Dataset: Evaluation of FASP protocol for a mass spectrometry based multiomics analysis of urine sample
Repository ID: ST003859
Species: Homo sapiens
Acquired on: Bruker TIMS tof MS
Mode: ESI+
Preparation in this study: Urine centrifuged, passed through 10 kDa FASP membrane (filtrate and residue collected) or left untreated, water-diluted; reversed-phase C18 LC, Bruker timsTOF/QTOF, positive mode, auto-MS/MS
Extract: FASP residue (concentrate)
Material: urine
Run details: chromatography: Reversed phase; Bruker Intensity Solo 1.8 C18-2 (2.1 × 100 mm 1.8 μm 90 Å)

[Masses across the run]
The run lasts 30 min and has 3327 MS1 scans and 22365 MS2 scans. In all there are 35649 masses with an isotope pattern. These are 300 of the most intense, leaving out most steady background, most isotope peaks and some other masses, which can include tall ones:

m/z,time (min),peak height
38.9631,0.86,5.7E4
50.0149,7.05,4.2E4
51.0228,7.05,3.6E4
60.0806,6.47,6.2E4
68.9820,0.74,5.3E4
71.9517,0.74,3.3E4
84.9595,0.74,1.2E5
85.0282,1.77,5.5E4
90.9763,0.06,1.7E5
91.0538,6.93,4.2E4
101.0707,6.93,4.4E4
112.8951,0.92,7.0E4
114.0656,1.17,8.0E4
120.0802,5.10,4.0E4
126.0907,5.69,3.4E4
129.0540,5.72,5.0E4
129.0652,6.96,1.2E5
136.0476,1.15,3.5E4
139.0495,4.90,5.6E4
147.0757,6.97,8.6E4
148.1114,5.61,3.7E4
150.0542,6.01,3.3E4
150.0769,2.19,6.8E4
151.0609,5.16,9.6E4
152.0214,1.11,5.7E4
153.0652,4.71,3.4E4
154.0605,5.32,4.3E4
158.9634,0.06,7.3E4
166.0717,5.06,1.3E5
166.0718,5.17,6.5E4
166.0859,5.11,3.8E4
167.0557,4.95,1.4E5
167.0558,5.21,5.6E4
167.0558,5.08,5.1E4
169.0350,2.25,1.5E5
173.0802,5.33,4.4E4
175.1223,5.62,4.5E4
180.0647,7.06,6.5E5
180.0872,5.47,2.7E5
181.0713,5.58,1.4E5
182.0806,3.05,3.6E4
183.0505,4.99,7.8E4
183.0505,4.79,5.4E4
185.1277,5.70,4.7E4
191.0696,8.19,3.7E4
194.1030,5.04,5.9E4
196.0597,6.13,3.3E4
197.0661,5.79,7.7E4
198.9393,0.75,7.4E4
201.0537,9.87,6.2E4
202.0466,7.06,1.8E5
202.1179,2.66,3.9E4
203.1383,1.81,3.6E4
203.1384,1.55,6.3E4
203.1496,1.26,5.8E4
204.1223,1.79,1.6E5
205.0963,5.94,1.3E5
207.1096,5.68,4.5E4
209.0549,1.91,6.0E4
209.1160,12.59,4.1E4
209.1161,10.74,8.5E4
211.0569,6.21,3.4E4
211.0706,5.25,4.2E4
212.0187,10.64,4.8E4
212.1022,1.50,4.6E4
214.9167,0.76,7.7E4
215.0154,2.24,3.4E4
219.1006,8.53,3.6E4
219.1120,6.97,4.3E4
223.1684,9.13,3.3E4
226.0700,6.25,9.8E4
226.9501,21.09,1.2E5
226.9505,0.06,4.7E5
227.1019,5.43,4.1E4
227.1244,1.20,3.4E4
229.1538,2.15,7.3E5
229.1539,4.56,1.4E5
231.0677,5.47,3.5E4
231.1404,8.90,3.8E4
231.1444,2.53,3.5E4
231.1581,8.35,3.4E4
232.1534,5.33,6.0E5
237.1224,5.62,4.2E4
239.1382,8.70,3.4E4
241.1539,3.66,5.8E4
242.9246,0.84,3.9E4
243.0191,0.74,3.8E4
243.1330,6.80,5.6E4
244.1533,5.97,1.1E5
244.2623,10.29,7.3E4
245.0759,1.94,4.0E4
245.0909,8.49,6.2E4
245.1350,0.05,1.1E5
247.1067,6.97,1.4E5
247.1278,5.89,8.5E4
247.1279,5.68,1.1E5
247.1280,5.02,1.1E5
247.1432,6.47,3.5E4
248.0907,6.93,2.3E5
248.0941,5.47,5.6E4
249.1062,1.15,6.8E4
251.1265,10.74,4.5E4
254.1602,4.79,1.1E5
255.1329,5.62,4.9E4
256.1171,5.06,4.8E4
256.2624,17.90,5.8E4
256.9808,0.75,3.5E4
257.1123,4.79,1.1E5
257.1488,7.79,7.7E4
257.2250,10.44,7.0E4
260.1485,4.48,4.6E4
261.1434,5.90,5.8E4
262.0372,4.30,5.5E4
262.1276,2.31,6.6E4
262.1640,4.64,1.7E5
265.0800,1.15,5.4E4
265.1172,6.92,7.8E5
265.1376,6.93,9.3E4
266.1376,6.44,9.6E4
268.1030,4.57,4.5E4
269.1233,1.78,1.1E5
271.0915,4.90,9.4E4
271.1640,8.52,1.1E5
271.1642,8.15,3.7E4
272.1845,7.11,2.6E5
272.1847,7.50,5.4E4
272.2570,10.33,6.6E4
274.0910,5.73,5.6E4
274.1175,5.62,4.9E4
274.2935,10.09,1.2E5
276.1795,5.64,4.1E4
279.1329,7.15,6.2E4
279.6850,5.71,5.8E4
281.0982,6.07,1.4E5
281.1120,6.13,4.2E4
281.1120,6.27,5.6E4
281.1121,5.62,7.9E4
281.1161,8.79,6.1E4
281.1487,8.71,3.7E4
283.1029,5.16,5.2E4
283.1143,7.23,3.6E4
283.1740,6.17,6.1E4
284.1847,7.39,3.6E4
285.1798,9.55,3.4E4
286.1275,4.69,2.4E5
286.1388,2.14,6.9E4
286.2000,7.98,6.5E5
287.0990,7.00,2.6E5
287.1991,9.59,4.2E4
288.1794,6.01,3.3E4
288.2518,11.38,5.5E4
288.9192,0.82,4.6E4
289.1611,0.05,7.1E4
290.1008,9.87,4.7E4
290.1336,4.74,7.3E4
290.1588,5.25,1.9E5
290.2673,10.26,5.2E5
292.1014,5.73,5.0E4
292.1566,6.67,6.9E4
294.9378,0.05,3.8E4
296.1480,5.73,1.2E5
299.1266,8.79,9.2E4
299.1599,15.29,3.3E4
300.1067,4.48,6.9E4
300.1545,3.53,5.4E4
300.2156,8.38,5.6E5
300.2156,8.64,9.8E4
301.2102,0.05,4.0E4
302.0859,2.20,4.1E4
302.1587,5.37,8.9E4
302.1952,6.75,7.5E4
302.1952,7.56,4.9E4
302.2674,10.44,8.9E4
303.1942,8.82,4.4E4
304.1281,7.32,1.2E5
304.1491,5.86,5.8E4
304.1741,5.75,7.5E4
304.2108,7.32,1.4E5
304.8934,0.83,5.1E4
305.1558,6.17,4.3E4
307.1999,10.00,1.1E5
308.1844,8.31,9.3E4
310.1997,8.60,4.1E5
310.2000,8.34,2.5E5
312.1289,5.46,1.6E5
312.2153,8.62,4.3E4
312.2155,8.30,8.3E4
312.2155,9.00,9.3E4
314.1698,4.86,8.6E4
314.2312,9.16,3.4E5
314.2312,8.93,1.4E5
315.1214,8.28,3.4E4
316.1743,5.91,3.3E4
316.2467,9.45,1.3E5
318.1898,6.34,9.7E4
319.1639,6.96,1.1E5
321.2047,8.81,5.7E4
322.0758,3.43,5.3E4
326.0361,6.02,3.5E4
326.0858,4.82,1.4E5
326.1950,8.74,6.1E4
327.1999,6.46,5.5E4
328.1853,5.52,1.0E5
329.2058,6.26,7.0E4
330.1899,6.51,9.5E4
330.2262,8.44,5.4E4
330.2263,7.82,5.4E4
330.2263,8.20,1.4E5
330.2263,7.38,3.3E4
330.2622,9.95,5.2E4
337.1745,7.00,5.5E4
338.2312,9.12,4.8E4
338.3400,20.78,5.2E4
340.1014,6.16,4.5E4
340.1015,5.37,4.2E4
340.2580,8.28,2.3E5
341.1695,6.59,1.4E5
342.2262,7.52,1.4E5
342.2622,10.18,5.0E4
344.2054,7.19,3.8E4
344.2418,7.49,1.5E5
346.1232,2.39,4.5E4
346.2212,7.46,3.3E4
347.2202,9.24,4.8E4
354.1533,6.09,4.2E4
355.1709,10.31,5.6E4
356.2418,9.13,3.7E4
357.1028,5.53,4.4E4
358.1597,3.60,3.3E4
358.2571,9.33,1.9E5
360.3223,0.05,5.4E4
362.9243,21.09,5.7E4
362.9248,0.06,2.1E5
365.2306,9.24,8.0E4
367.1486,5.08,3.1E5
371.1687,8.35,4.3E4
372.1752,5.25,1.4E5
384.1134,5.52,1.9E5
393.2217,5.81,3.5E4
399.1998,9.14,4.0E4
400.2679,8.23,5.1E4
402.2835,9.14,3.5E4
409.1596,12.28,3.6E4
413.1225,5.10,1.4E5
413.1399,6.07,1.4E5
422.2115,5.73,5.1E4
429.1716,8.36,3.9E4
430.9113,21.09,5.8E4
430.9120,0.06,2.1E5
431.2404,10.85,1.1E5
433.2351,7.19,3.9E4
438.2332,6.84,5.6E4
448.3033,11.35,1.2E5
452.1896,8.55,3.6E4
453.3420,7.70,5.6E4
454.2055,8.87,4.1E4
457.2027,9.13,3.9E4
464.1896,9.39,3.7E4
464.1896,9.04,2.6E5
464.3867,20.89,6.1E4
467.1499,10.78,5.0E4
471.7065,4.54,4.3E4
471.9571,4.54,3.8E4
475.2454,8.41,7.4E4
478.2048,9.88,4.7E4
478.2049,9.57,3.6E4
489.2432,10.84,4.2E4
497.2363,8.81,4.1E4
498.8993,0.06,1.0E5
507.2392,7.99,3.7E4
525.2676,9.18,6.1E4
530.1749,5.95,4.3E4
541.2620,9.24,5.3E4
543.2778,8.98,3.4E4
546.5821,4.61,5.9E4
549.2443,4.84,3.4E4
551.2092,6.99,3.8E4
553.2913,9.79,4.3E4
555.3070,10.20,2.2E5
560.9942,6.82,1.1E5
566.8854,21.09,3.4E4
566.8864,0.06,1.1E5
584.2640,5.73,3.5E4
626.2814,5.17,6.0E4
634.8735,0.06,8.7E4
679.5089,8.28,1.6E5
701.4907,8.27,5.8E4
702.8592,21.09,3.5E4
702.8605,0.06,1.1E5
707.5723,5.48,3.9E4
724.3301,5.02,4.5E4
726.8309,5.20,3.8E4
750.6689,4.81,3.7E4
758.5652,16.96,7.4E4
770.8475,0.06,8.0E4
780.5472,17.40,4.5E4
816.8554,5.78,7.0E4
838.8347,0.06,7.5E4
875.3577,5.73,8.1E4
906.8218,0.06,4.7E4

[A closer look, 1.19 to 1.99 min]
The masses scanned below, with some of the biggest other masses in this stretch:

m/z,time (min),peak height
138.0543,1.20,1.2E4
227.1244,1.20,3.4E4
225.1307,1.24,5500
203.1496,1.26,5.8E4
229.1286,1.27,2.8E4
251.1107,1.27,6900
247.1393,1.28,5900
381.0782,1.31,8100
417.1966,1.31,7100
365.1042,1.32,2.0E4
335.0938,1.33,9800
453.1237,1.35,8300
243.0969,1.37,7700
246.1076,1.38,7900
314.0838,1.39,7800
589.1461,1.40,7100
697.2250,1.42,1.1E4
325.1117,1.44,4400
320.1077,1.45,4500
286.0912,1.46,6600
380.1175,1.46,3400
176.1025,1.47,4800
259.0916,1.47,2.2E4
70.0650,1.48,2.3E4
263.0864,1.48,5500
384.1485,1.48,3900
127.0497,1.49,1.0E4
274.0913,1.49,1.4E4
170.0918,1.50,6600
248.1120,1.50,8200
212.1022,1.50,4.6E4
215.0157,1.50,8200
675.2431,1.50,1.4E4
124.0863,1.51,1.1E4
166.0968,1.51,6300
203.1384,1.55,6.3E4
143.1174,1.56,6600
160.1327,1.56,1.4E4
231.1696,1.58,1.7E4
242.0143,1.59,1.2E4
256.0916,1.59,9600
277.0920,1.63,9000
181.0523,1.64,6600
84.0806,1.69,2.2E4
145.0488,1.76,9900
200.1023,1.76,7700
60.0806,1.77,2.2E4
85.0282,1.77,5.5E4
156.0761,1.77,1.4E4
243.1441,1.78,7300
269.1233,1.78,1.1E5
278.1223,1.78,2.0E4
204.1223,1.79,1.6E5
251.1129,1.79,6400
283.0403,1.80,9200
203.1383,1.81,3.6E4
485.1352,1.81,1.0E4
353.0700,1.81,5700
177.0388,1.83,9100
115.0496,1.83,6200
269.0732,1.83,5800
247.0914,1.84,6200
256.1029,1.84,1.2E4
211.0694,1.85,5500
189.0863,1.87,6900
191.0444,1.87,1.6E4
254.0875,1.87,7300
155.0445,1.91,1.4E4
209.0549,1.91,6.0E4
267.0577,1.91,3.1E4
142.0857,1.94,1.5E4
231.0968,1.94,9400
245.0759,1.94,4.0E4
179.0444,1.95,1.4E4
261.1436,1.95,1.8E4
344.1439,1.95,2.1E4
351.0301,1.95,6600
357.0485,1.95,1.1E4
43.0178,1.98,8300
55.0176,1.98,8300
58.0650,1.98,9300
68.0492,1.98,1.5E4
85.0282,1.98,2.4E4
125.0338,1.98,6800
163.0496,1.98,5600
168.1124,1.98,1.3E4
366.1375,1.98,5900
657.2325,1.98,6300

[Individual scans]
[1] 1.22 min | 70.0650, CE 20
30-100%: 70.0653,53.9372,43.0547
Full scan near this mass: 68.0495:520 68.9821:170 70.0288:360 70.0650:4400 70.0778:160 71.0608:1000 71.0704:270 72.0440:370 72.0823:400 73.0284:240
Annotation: Composition C4H8N+; not identified further. This scan alone may not settle the call. (p = 0.97).
Fragment ions:
- 70.0653 C4H8N+ precursor
- 43.0547 C3H7+ (loss of HCN)

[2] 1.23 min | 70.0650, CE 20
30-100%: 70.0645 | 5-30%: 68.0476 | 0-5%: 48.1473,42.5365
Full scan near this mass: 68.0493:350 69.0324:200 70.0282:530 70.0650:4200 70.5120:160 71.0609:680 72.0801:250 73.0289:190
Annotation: Composition C4H8N+; not identified further. This scan alone may not settle the call.

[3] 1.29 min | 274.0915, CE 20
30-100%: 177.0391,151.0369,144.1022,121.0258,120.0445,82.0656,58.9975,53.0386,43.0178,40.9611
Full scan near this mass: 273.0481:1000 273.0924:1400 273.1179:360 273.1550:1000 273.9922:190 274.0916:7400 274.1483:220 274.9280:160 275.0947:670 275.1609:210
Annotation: Best ion formula, uncertain: C11H16NO7+. This scan alone may not settle the call.

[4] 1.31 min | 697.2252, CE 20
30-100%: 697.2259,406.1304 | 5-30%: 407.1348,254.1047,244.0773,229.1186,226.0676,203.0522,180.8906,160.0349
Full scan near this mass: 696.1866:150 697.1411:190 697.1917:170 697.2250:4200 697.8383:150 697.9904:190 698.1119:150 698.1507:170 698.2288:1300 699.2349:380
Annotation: C25H42N2NaO19+; most likely C25H42N2O19 as [M+Na]+. No structure assigned. (p = 0.74). Class: Organooxygen compounds.
Fragment ions:
- 697.2259 C25H42N2NaO19+ precursor
- 406.1304 C14H25NNaO11+
- 244.0773 C8H15NNaO6+
- 229.1186 C13H18NaO2+
- 226.0676 C8H13NNaO5+
- 203.0522 C6H12NaO6+
Structure candidates for C25H42N2O19 [M+Na]+, most likely first:
- 5% CC(=O)NC(C=O)C(O)C(OC1OC(COC2(C(=O)O)CC(O)C(NC(C)=O)C(C(O)C(O)CO)O2)C(O)C(O)C1O)C(O)CO
- 4% 3'-SLN, CC(=O)NC1C(O)OC(CO)C(OC2OC(CO)C(O)C(OC3(C(=O)O)CC(O)C(NC(C)=O)C(C(O)C(O)CO)O3)C2O)C1O
- 3% beta-Galp-(1->3)-[beta-Neup5Ac-(2->6)]-GalpNAc, CC(=O)NC1C(O)CC(OCC2OC(O)C(NC(C)=O)C(OC3OC(CO)C(O)C(O)C3O)C2O)(C(=O)O)OC1C(O)C(O)CO
- 88% other

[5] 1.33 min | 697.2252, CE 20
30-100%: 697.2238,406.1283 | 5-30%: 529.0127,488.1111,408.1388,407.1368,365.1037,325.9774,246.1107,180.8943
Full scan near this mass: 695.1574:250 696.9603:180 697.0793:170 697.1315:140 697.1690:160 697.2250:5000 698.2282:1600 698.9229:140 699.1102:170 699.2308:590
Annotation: Best ion formula, uncertain: C25H42N2NaO19+.

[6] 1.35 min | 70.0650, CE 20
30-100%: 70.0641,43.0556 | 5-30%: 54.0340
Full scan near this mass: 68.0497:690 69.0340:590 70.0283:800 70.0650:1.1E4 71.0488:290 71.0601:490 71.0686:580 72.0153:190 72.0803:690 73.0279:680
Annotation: Composition C4H8N+; not identified further. This scan alone may not settle the call.

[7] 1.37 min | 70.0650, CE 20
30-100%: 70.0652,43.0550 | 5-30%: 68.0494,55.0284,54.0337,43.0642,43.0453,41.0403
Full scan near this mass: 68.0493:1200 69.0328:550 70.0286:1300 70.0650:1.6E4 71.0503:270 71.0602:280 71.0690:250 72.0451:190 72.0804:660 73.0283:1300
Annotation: Composition C4H8N+; not identified further. This scan alone may not settle the call.

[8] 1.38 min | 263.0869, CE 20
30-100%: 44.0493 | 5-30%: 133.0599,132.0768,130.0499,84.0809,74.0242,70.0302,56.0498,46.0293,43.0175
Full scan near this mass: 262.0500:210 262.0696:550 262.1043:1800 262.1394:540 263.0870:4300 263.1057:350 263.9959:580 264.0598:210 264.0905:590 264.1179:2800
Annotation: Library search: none. Formula candidates: C9H15N2O7+ 0.10. By mass alone: 130.0499 C5H8NO3+, 84.0809 C5H10N+, 56.0498 C3H6N+, 44.0493 C2H6N+, 43.0175 C2H3O+.

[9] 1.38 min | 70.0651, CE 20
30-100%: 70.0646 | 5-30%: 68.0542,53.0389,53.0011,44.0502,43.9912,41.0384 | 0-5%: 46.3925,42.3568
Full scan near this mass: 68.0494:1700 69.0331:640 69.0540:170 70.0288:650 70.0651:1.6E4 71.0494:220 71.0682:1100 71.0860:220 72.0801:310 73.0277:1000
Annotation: Best ion formula, uncertain: C4H8N+. This scan alone may not settle the call. (p = 0.88).
Fragment ions:
- 70.0646 C4H8N+ precursor
- 53.0389 C4H5+ (loss of NH3)
- 44.0502 C2H6N+ (loss of C2H2)
- 41.0384 C3H5+ (loss of CH3N)

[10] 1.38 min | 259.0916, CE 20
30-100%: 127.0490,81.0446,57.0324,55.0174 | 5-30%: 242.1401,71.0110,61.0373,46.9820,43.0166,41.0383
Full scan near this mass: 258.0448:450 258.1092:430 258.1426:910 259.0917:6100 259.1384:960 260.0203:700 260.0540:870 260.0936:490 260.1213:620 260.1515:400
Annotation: Composition C10H15N2O6+; not identified further. (p = 0.99).
Fragment ions:
- 127.0490 C5H7N2O2+ (loss of C5H8O4)
- 81.0446 C4H5N2+ (loss of C6H10O6)
- 57.0324 C3H5O+
- 55.0174 C3H3O+
- 41.0383 C3H5+
Structure candidates for C10H14N2O6 [M+H]+, most likely first:
- 24% 5-Methyluridine, Cc1cn(C2OC(CO)C(O)C2O)c(=O)[nH]c1=O
- 17% Imidazoleacetic acid riboside, O=C(O)Cc1cn(C2OC(CO)C(O)C2O)cn1
- 7% 3-Methyluridine, Cn1c(=O)ccn(C2OC(CO)C(O)C2O)c1=O
- 52% other

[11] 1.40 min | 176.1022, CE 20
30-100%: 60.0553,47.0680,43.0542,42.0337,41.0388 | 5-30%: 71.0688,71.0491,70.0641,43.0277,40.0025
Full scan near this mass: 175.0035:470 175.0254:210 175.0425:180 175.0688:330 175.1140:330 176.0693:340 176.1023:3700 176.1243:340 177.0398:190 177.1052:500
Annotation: C6H14N3O3+; most likely C6H13N3O3 as [M+H]+. No structure assigned. This scan alone may not settle the call. (p = 0.92).
Fragment ions:
- 71.0491 C4H7O+ (loss of C2H7N3O2)
- 70.0641 C4H8N+ (loss of C2H6N2O3)
- 43.0542 C3H7+ (loss of C3H7N3O3)
- 42.0337 C2H4N+ (loss of C4H10N2O3)
- 41.0388 C3H5+ (loss of C3H9N3O3)
Structure candidates for C6H13N3O3 [M+H]+, most likely first:
- 31% 5-Guanidino-2-hydroxypentanoic acid, N=C(N)NCCCC(O)C(=O)O
- 69% other

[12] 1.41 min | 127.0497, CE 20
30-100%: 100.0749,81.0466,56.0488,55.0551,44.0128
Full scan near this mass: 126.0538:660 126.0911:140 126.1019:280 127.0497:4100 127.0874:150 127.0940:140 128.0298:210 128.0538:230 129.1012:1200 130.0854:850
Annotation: Comes out with scan 10, whose fragments include this mass, so it may be a piece broken off in the ion source. Without that clue: Composition C5H7N2O2+; not identified further. (p = 0.98).
Fragment ions:
- 56.0488 C3H6N+ (loss of C2HNO2)
- 44.0128 CH2NO+ (loss of C4H5NO)

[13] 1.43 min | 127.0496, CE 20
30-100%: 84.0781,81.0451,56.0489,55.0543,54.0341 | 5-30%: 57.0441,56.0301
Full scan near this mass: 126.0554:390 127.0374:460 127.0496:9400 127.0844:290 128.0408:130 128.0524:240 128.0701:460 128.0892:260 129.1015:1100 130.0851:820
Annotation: Appears at about the same time as scan 10, whose fragments include this mass, so it may be a piece broken off in the ion source. Without that clue: C5H7N2O2+; most likely C5H6N2O2 as [M+H]+. No structure assigned. (p = 0.94).
Fragment ions:
- 81.0451 C4H5N2+ (loss of CH2O2)
- 57.0441 C2H5N2+ (loss of C3H2O2)
- 56.0489 C3H6N+ (loss of C2HNO2)
- 55.0543 C4H7+ (loss of CN2O2)
- 54.0341 C3H4N+ (loss of C2H3NO2)
Structure candidates for C5H6N2O2 [M+H]+, most likely first:
- 11% 4-imidazoleacetic acid, O=C(O)Cc1cnc[nH]1
- 3% 1,6-dihydropyridazine-6-carboxylic acid, O=C(O)C1C=CC=NN1
- 86% other

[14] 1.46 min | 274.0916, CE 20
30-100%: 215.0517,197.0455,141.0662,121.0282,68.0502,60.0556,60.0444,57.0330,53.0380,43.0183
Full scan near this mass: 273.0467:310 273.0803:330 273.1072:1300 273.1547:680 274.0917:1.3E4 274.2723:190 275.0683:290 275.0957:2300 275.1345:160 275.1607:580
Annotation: Best ion formula, uncertain: C11H16NO7+. This scan alone may not settle the call.

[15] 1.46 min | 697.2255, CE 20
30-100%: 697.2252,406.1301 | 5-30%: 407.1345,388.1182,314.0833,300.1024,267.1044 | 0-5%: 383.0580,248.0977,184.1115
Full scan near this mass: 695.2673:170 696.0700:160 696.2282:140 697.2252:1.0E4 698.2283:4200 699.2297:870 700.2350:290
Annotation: C25H42N2NaO19+; most likely C25H42N2O19 as [M+Na]+. No structure assigned. (p = 1.00).
Fragment ions:
- 697.2252 C25H42N2NaO19+ precursor
- 406.1301 C14H25NNaO11+
- 314.0833 C11H17NNaO8+
- 184.1115 C13H14N+
Structure candidates for C25H42N2O19 [M+Na]+, most likely first:
- 16% Adgggg, CC(=O)NC1C(O)CC(OC2C(O)C(CO)OC(OC3C(O)C(CO)OC(O)C3NC(C)=O)C2O)(C(=O)O)OC1C(O)C(O)CO
- 12% CC(=O)NC(C=O)C(O)C(OC1OC(COC2(C(=O)O)CC(O)C(NC(C)=O)C(C(O)C(O)CO)O2)C(O)C(O)C1O)C(O)CO
- 9% 3-Sialyl-N-acetyllactosamine, CC(=O)NC1OC(CO)C(OC2OC(CO)C(O)C(OC3(C(=O)O)CC(O)C(NC(C)=O)C(C(O)C(O)CO)O3)C2O)C(O)C1O
- 8% CC(=O)NC(C=O)C(O)C(OC1OC(CO)C(O)C(OC2(C(=O)O)CC(O)C(NC(C)=O)C(C(O)C(O)CO)O2)C1O)C(O)CO
- 55% other

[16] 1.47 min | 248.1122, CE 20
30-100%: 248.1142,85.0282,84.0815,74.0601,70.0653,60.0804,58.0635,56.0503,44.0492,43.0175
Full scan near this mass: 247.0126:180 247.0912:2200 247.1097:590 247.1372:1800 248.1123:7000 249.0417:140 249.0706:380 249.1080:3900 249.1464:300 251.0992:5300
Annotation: Fragments are those of a acylcarnitine. Mass fits CAR 3:1;O2, C10H17NO6, as [M+H]+.
Fragment ions:
- 248.1142 C10H18NO6+ precursor
- 85.0282 C4H5O2+ (loss of C6H13NO4)
- 74.0601 C3H8NO+ (loss of C7H10O5)
- 70.0653 C4H8N+ (loss of C6H10O6)
- 60.0804 C3H10N+ (loss of C7H8O6)
- 44.0492 C2H6N+
- 43.0175 C2H3O+

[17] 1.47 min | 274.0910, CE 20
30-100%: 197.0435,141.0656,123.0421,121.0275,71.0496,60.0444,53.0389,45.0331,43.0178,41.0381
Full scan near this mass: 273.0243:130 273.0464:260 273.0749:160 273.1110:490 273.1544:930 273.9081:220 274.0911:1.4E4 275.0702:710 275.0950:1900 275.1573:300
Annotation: Best ion formula, uncertain: C11H16NO7+. (p = 0.85). Class: Carboxylic acids and derivatives.
Fragment ions:
- 197.0435 C9H9O5+ (loss of C2H7NO2)
- 121.0275 C7H5O2+ (loss of C4H11NO5)
- 71.0496 C4H7O+
- 60.0444 C2H6NO+
- 53.0389 C4H5+
- 45.0331 C2H5O+
- 43.0178 C2H3O+
- 41.0381 C3H5+
Structure candidates for C11H17NO8 [M+H-H2O]+, most likely first:
- 50% 5-N-Acetyl-2-deoxy-2,3-didehydro-neuraminic acid, CC(=O)NC1C(O)C=C(C(=O)O)OC1C(O)C(O)CO
- 4% N-acetyl-2,7-anhydro-alpha-neuraminic acid, CC(=O)NC1C(O)CC2(C(=O)O)OC(C(O)CO)C1O2
- 46% other

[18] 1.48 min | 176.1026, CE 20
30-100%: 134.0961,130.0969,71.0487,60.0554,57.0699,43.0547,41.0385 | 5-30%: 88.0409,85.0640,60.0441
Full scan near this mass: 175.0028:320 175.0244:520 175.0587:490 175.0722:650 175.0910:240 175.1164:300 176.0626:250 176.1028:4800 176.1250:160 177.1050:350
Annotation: C6H14N3O3+; most likely C6H13N3O3 as [M+H]+. No structure assigned. This scan alone may not settle the call. (p = 0.91).
Fragment ions:
- 130.0969 C5H12N3O+ (loss of CH2O2)
- 85.0640 C5H9O+ (loss of CH5N3O2)
- 71.0487 C4H7O+ (loss of C2H7N3O2)
- 60.0441 C2H6NO+ (loss of C4H8N2O2)
- 57.0699 C4H9+ (loss of C2H5N3O3)
- 43.0547 C3H7+ (loss of C3H7N3O3)
- 41.0385 C3H5+ (loss of C3H9N3O3)
Structure candidates for C6H13N3O3 [M+H]+, most likely first:
- 31% 5-Guanidino-2-hydroxypentanoic acid, N=C(N)NCCCC(O)C(=O)O
- 69% other

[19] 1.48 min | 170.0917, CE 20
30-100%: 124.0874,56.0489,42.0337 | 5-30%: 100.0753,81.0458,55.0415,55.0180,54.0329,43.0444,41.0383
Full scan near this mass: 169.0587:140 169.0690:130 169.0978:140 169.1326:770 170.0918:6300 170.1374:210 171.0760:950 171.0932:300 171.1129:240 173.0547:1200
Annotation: C7H12N3O2+; most likely C7H11N3O2 as [M+H]+. No structure assigned. (p = 0.95).
Fragment ions:
- 124.0874 C6H10N3+ (loss of CH2O2)
- 100.0753 C5H10NO+ (loss of C2H2N2O)
- 56.0489 C3H6N+ (loss of C4H6N2O2)
- 55.0180 C3H3O+ (loss of C4H9N3O)
- 54.0329 C3H4N+ (loss of C4H8N2O2)
- 42.0337 C2H4N+ (loss of C5H8N2O2)
- 41.0383 C3H5+ (loss of C4H7N3O2)
Structure candidates for C7H11N3O2 [M+H]+, most likely first:
- 14% 1-Methyl-L-histidine, Cn1cnc(CC(N)C(=O)O)c1
- 86% other

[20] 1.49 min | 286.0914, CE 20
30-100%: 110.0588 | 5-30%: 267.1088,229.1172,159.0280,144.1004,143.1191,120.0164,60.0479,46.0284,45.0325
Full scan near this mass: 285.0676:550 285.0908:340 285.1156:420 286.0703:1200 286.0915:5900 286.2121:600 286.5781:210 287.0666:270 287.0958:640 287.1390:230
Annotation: Best ion formula, uncertain: C12H16NO7+. (p = 0.81). Class: Organooxygen compounds.
Fragment ions:
- 159.0280 C6H7O5+ (loss of C6H9NO2)
- 110.0588 C6H8NO+ (loss of C6H8O6)
- 46.0284 CH4NO+
- 45.0325 C2H5O+
Structure candidates for C12H15NO7 [M+H]+, most likely first:
- 20% Nc1ccc(OC2OC(C(=O)O)C(O)C(O)C2O)cc1
- 12% Nc1ccccc1OC1OC(C(=O)O)C(O)C(O)C1O
- 6% 6-(3-aminophenoxy)-3,4,5-trihydroxyoxane-2-carboxylic acid, Nc1cccc(OC2OC(C(=O)O)C(O)C(O)C2O)c1
- 62% other

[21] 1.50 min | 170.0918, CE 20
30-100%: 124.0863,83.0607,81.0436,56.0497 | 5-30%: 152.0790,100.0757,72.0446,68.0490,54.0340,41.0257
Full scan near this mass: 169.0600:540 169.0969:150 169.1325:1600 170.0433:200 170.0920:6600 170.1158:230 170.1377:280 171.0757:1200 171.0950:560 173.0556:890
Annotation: Composition C7H12N3O2+; not identified further. (p = 1.00). Class: Carboxylic acids and derivatives.
Fragment ions:
- 124.0863 C6H10N3+ (loss of CH2O2)
- 100.0757 C5H10NO+ (loss of C2H2N2O)
- 83.0607 C4H7N2+ (loss of C3H5NO2)
- 81.0436 C4H5N2+ (loss of C3H7NO2)
- 72.0446 C3H6NO+ (loss of C4H6N2O)
- 68.0490 C4H6N+ (loss of C3H6N2O2)
- 56.0497 C3H6N+ (loss of C4H6N2O2)
- 54.0340 C3H4N+ (loss of C4H8N2O2)

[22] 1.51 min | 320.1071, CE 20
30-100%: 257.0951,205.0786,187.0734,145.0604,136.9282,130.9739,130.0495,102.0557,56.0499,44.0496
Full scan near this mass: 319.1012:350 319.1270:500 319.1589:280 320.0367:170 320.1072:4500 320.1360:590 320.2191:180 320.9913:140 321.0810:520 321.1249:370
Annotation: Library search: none. No formula scored well. By mass alone: 145.0604 C5H9N2O3+, 130.0495 C5H8NO3+, 44.0496 C2H6N+.

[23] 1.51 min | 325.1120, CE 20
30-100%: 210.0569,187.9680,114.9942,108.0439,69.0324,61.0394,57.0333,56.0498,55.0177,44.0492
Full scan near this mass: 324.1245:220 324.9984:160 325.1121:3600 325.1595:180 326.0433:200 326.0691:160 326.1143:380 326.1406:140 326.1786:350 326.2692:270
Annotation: Best ion formula, uncertain: C12H21O10+. This scan alone may not settle the call. Some main peaks are unassigned, so the spectrum may be mixed.

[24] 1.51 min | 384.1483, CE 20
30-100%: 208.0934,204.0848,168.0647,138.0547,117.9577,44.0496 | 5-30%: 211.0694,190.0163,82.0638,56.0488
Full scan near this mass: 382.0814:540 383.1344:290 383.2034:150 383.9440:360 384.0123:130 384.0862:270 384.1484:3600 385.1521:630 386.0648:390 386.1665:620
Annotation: Best ion formula, uncertain: C14H26NO11+.

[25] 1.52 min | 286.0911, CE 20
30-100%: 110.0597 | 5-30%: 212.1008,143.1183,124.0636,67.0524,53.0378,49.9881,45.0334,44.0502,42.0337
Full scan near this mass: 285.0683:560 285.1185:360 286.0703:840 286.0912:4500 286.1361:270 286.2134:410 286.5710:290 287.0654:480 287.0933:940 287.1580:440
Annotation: Best ion formula, uncertain: C12H16NO7+. (p = 0.81).
Fragment ions:
- 110.0597 C6H8NO+ (loss of C6H8O6)
- 53.0378 C4H5+
- 45.0334 C2H5O+
- 44.0502 C2H6N+
- 42.0337 C2H4N+
Structure candidates for C12H15NO7 [M+H]+, most likely first:
- 14% Nc1ccc(OC2OC(C(=O)O)C(O)C(O)C2O)cc1
- 11% Nc1ccccc1OC1OC(C(=O)O)C(O)C(O)C1O
- 75% other

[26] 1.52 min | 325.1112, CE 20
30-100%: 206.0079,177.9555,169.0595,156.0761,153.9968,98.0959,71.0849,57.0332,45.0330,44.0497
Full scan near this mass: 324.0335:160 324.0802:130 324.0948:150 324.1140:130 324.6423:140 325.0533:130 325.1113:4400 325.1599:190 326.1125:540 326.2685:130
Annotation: Best ion formula, uncertain: C12H21O10+. This scan alone may not settle the call. Some main peaks are unassigned, so the spectrum may be mixed.

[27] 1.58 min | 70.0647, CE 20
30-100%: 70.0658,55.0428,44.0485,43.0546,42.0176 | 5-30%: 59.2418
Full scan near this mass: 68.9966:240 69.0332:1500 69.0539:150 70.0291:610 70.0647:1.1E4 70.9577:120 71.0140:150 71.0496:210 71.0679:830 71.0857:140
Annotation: Composition C4H8N+; not identified further. This scan alone may not settle the call. (p = 0.90).
Fragment ions:
- 70.0658 C4H8N+ precursor
- 44.0485 C2H6N+ (loss of C2H2)
- 43.0546 C3H7+ (loss of HCN)

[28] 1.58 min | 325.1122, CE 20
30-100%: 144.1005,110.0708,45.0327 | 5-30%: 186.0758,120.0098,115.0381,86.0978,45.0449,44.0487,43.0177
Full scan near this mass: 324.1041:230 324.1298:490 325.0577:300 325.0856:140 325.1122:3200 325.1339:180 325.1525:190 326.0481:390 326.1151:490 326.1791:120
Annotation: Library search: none. No formula scored well. By mass alone: 115.0381 C5H7O3+, 110.0708 C5H8N3+, 45.0327 C2H5O+, 43.0177 C2H3O+. Possible markers: 110.0708 (histidine immonium).

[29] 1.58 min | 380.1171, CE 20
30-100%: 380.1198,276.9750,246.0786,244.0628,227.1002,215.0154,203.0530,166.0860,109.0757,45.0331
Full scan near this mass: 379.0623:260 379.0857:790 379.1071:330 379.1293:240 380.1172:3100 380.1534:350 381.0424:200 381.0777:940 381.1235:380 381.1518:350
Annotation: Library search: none. No formula scored well. By mass alone: 166.0860 C9H12NO2+, 109.0757 C6H9N2+, 45.0331 C2H5O+.

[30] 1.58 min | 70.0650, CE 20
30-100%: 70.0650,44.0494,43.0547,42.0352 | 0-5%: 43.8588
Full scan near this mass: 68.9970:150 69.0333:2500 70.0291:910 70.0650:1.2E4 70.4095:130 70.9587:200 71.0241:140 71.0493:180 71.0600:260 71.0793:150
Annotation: Composition C4H8N+; not identified further. This scan alone may not settle the call. (p = 0.94).
Fragment ions:
- 70.0650 C4H8N+ precursor
- 44.0494 C2H6N+ (loss of C2H2)
- 43.0547 C3H7+ (loss of HCN)

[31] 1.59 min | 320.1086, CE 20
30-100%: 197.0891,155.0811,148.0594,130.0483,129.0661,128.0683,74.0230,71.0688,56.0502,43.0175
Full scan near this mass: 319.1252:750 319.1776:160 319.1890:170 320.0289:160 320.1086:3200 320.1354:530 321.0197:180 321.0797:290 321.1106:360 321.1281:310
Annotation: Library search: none. Formula candidates: C12H14N7O4+ 0.31. By mass alone: 155.0811 C7H11N2O2+, 74.0230 C2H4NO2+, 43.0175 C2H3O+.

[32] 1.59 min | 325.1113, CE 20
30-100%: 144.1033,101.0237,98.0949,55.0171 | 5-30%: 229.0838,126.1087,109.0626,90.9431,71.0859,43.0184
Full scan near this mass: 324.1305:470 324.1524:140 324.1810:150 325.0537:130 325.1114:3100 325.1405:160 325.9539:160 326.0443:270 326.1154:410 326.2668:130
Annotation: Best ion formula, uncertain: C12H21O10+. Some main peaks are unassigned, so the spectrum may be mixed.

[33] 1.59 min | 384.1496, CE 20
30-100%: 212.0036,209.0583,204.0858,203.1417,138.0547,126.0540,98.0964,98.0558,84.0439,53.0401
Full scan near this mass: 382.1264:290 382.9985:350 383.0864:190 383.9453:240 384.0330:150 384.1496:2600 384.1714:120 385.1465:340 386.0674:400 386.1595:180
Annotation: Best ion formula, uncertain: C14H26NO11+.

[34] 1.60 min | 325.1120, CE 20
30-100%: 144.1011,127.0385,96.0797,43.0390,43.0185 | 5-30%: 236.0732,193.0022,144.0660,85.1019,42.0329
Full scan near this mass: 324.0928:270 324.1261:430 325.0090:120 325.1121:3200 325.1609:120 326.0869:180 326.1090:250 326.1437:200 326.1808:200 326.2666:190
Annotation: Best ion formula, uncertain: C12H21O10+. This scan alone may not settle the call. Some main peaks are unassigned, so the spectrum may be mixed.

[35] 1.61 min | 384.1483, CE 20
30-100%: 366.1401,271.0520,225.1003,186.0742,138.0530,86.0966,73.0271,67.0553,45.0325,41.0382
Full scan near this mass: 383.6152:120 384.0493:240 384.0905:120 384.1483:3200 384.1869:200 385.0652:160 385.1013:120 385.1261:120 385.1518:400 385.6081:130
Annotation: Best ion formula, uncertain: C14H26NO11+. This scan alone may not settle the call.

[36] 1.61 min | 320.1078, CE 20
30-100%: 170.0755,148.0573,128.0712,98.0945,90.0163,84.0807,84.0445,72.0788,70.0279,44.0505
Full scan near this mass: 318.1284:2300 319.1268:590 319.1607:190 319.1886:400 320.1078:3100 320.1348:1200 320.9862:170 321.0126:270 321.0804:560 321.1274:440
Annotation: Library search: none. No formula scored well. By mass alone: 84.0807 C5H10N+, 84.0445 C4H6NO+, 70.0279 C3H4NO+. Possible markers: 84.0807 (lysine or pipecolate immonium), 84.0445 (glutamate or glutamine fragment).

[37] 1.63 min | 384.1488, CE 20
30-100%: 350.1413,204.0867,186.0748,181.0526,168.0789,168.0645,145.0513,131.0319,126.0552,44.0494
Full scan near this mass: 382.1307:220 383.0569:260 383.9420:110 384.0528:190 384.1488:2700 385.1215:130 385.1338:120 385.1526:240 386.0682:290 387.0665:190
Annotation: Best ion formula, uncertain: C14H26NO11+.

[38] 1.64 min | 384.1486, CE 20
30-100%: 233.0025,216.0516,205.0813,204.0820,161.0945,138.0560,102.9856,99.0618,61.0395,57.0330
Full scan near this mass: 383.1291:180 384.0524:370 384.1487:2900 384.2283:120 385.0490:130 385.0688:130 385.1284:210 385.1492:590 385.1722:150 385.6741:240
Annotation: Best ion formula, uncertain: C14H26NO11+. This scan alone may not settle the call. Some main peaks are unassigned, so the spectrum may be mixed.

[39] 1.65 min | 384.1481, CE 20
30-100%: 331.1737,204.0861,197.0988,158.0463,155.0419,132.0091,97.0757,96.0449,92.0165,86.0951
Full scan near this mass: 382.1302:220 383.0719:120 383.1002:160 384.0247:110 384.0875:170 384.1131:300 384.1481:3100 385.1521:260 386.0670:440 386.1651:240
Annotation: Best ion formula, uncertain: C14H26NO11+. This scan alone may not settle the call.

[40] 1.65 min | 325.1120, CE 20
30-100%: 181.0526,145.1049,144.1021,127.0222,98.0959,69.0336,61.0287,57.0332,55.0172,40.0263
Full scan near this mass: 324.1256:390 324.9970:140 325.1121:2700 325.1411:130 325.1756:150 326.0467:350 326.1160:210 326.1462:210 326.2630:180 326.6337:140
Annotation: Best ion formula, uncertain: C12H21O10+. This scan alone may not settle the call. Some main peaks are unassigned, so the spectrum may be mixed.

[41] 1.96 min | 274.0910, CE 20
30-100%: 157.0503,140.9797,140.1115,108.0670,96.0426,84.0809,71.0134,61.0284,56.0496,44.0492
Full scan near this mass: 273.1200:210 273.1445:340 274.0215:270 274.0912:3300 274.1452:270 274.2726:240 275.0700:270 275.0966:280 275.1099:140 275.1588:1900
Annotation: Composition C11H16NO7+; not identified further. May be an in-source fragment.

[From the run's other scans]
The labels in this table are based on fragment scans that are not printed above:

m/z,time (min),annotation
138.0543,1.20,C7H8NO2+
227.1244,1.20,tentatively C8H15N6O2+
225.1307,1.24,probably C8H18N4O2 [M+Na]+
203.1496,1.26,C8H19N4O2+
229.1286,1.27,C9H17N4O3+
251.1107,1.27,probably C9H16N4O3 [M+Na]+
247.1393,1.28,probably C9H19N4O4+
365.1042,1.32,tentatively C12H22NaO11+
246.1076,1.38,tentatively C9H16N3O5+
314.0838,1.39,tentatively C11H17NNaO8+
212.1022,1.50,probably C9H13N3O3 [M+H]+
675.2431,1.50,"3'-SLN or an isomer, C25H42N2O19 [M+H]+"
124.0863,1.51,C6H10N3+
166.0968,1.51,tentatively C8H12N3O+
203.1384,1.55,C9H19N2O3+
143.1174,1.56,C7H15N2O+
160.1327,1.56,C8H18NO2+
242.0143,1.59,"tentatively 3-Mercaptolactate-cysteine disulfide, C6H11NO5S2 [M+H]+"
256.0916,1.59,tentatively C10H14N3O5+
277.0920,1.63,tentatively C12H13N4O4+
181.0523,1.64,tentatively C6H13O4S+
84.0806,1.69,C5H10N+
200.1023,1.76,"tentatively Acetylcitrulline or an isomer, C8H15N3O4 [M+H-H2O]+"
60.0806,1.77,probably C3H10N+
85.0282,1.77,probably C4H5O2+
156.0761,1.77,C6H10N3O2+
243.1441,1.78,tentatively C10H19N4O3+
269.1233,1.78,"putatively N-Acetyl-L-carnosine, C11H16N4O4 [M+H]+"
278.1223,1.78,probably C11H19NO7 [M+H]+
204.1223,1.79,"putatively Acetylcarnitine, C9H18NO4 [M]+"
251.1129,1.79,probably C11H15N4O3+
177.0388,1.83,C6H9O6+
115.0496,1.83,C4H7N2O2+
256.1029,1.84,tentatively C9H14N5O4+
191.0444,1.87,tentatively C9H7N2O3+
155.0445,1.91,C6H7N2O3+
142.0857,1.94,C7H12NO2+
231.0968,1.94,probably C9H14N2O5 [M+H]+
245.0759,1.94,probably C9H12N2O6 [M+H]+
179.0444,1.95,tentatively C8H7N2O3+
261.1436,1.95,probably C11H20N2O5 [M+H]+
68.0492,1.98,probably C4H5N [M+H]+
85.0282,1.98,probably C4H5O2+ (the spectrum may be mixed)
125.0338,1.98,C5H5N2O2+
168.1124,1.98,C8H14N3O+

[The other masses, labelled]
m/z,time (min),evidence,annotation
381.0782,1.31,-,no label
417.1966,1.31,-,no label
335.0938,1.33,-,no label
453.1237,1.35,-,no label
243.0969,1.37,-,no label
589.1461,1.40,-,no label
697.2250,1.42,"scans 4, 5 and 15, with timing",probably [M+Na]+ of the molecule that gives 675.2431 (3'-SLN or an isomer)
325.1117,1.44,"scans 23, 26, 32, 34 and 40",tentatively C12H21O10+ (the spectrum may be mixed)
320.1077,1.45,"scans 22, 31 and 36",no label
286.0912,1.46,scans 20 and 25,tentatively C12H16NO7+
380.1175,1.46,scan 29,no label
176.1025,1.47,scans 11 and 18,probably C6H13N3O3 [M+H]+
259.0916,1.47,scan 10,C10H15N2O6+
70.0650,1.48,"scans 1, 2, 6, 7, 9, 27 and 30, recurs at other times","probably C4H8N+ (perhaps background, or a peak's tail)"
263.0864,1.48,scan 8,no label
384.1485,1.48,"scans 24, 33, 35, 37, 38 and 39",tentatively C14H26NO11+
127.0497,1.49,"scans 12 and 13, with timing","C5H7N2O2+, probably an in-source fragment of the molecule that gives 259.0916 (C10H15N2O6+)"
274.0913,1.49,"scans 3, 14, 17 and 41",tentatively C11H16NO7+
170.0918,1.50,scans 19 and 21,probably C7H11N3O2 [M+H]+
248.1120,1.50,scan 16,"CAR 3:1;O2, C10H17NO6 [M+H]+"
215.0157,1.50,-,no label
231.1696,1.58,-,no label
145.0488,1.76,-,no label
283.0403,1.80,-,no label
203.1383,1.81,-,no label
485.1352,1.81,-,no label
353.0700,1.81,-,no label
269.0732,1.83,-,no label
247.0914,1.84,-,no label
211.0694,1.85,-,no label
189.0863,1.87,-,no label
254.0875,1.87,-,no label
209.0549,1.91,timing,probably [M+H-2H2O]+ of the molecule that gives 245.0759 (C9H12N2O6)
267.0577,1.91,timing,probably [M+Na]+ of the molecule that gives 245.0759 (C9H12N2O6)
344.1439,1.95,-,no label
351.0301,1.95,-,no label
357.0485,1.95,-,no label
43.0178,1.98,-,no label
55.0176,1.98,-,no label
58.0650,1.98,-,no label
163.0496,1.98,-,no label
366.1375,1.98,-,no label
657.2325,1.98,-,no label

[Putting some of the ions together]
- At 1.50 min, 2 masses probably come from one molecule, 3'-SLN or an isomer (C25H42N2O19): 675.2431 [M+H]+ and 697.2250 [M+Na]+.
- At 1.94 min, 3 masses probably come from one molecule, C9H12N2O6: 245.0759 [M+H]+, 267.0577 [M+Na]+ and 209.0549 [M+H-2H2O]+.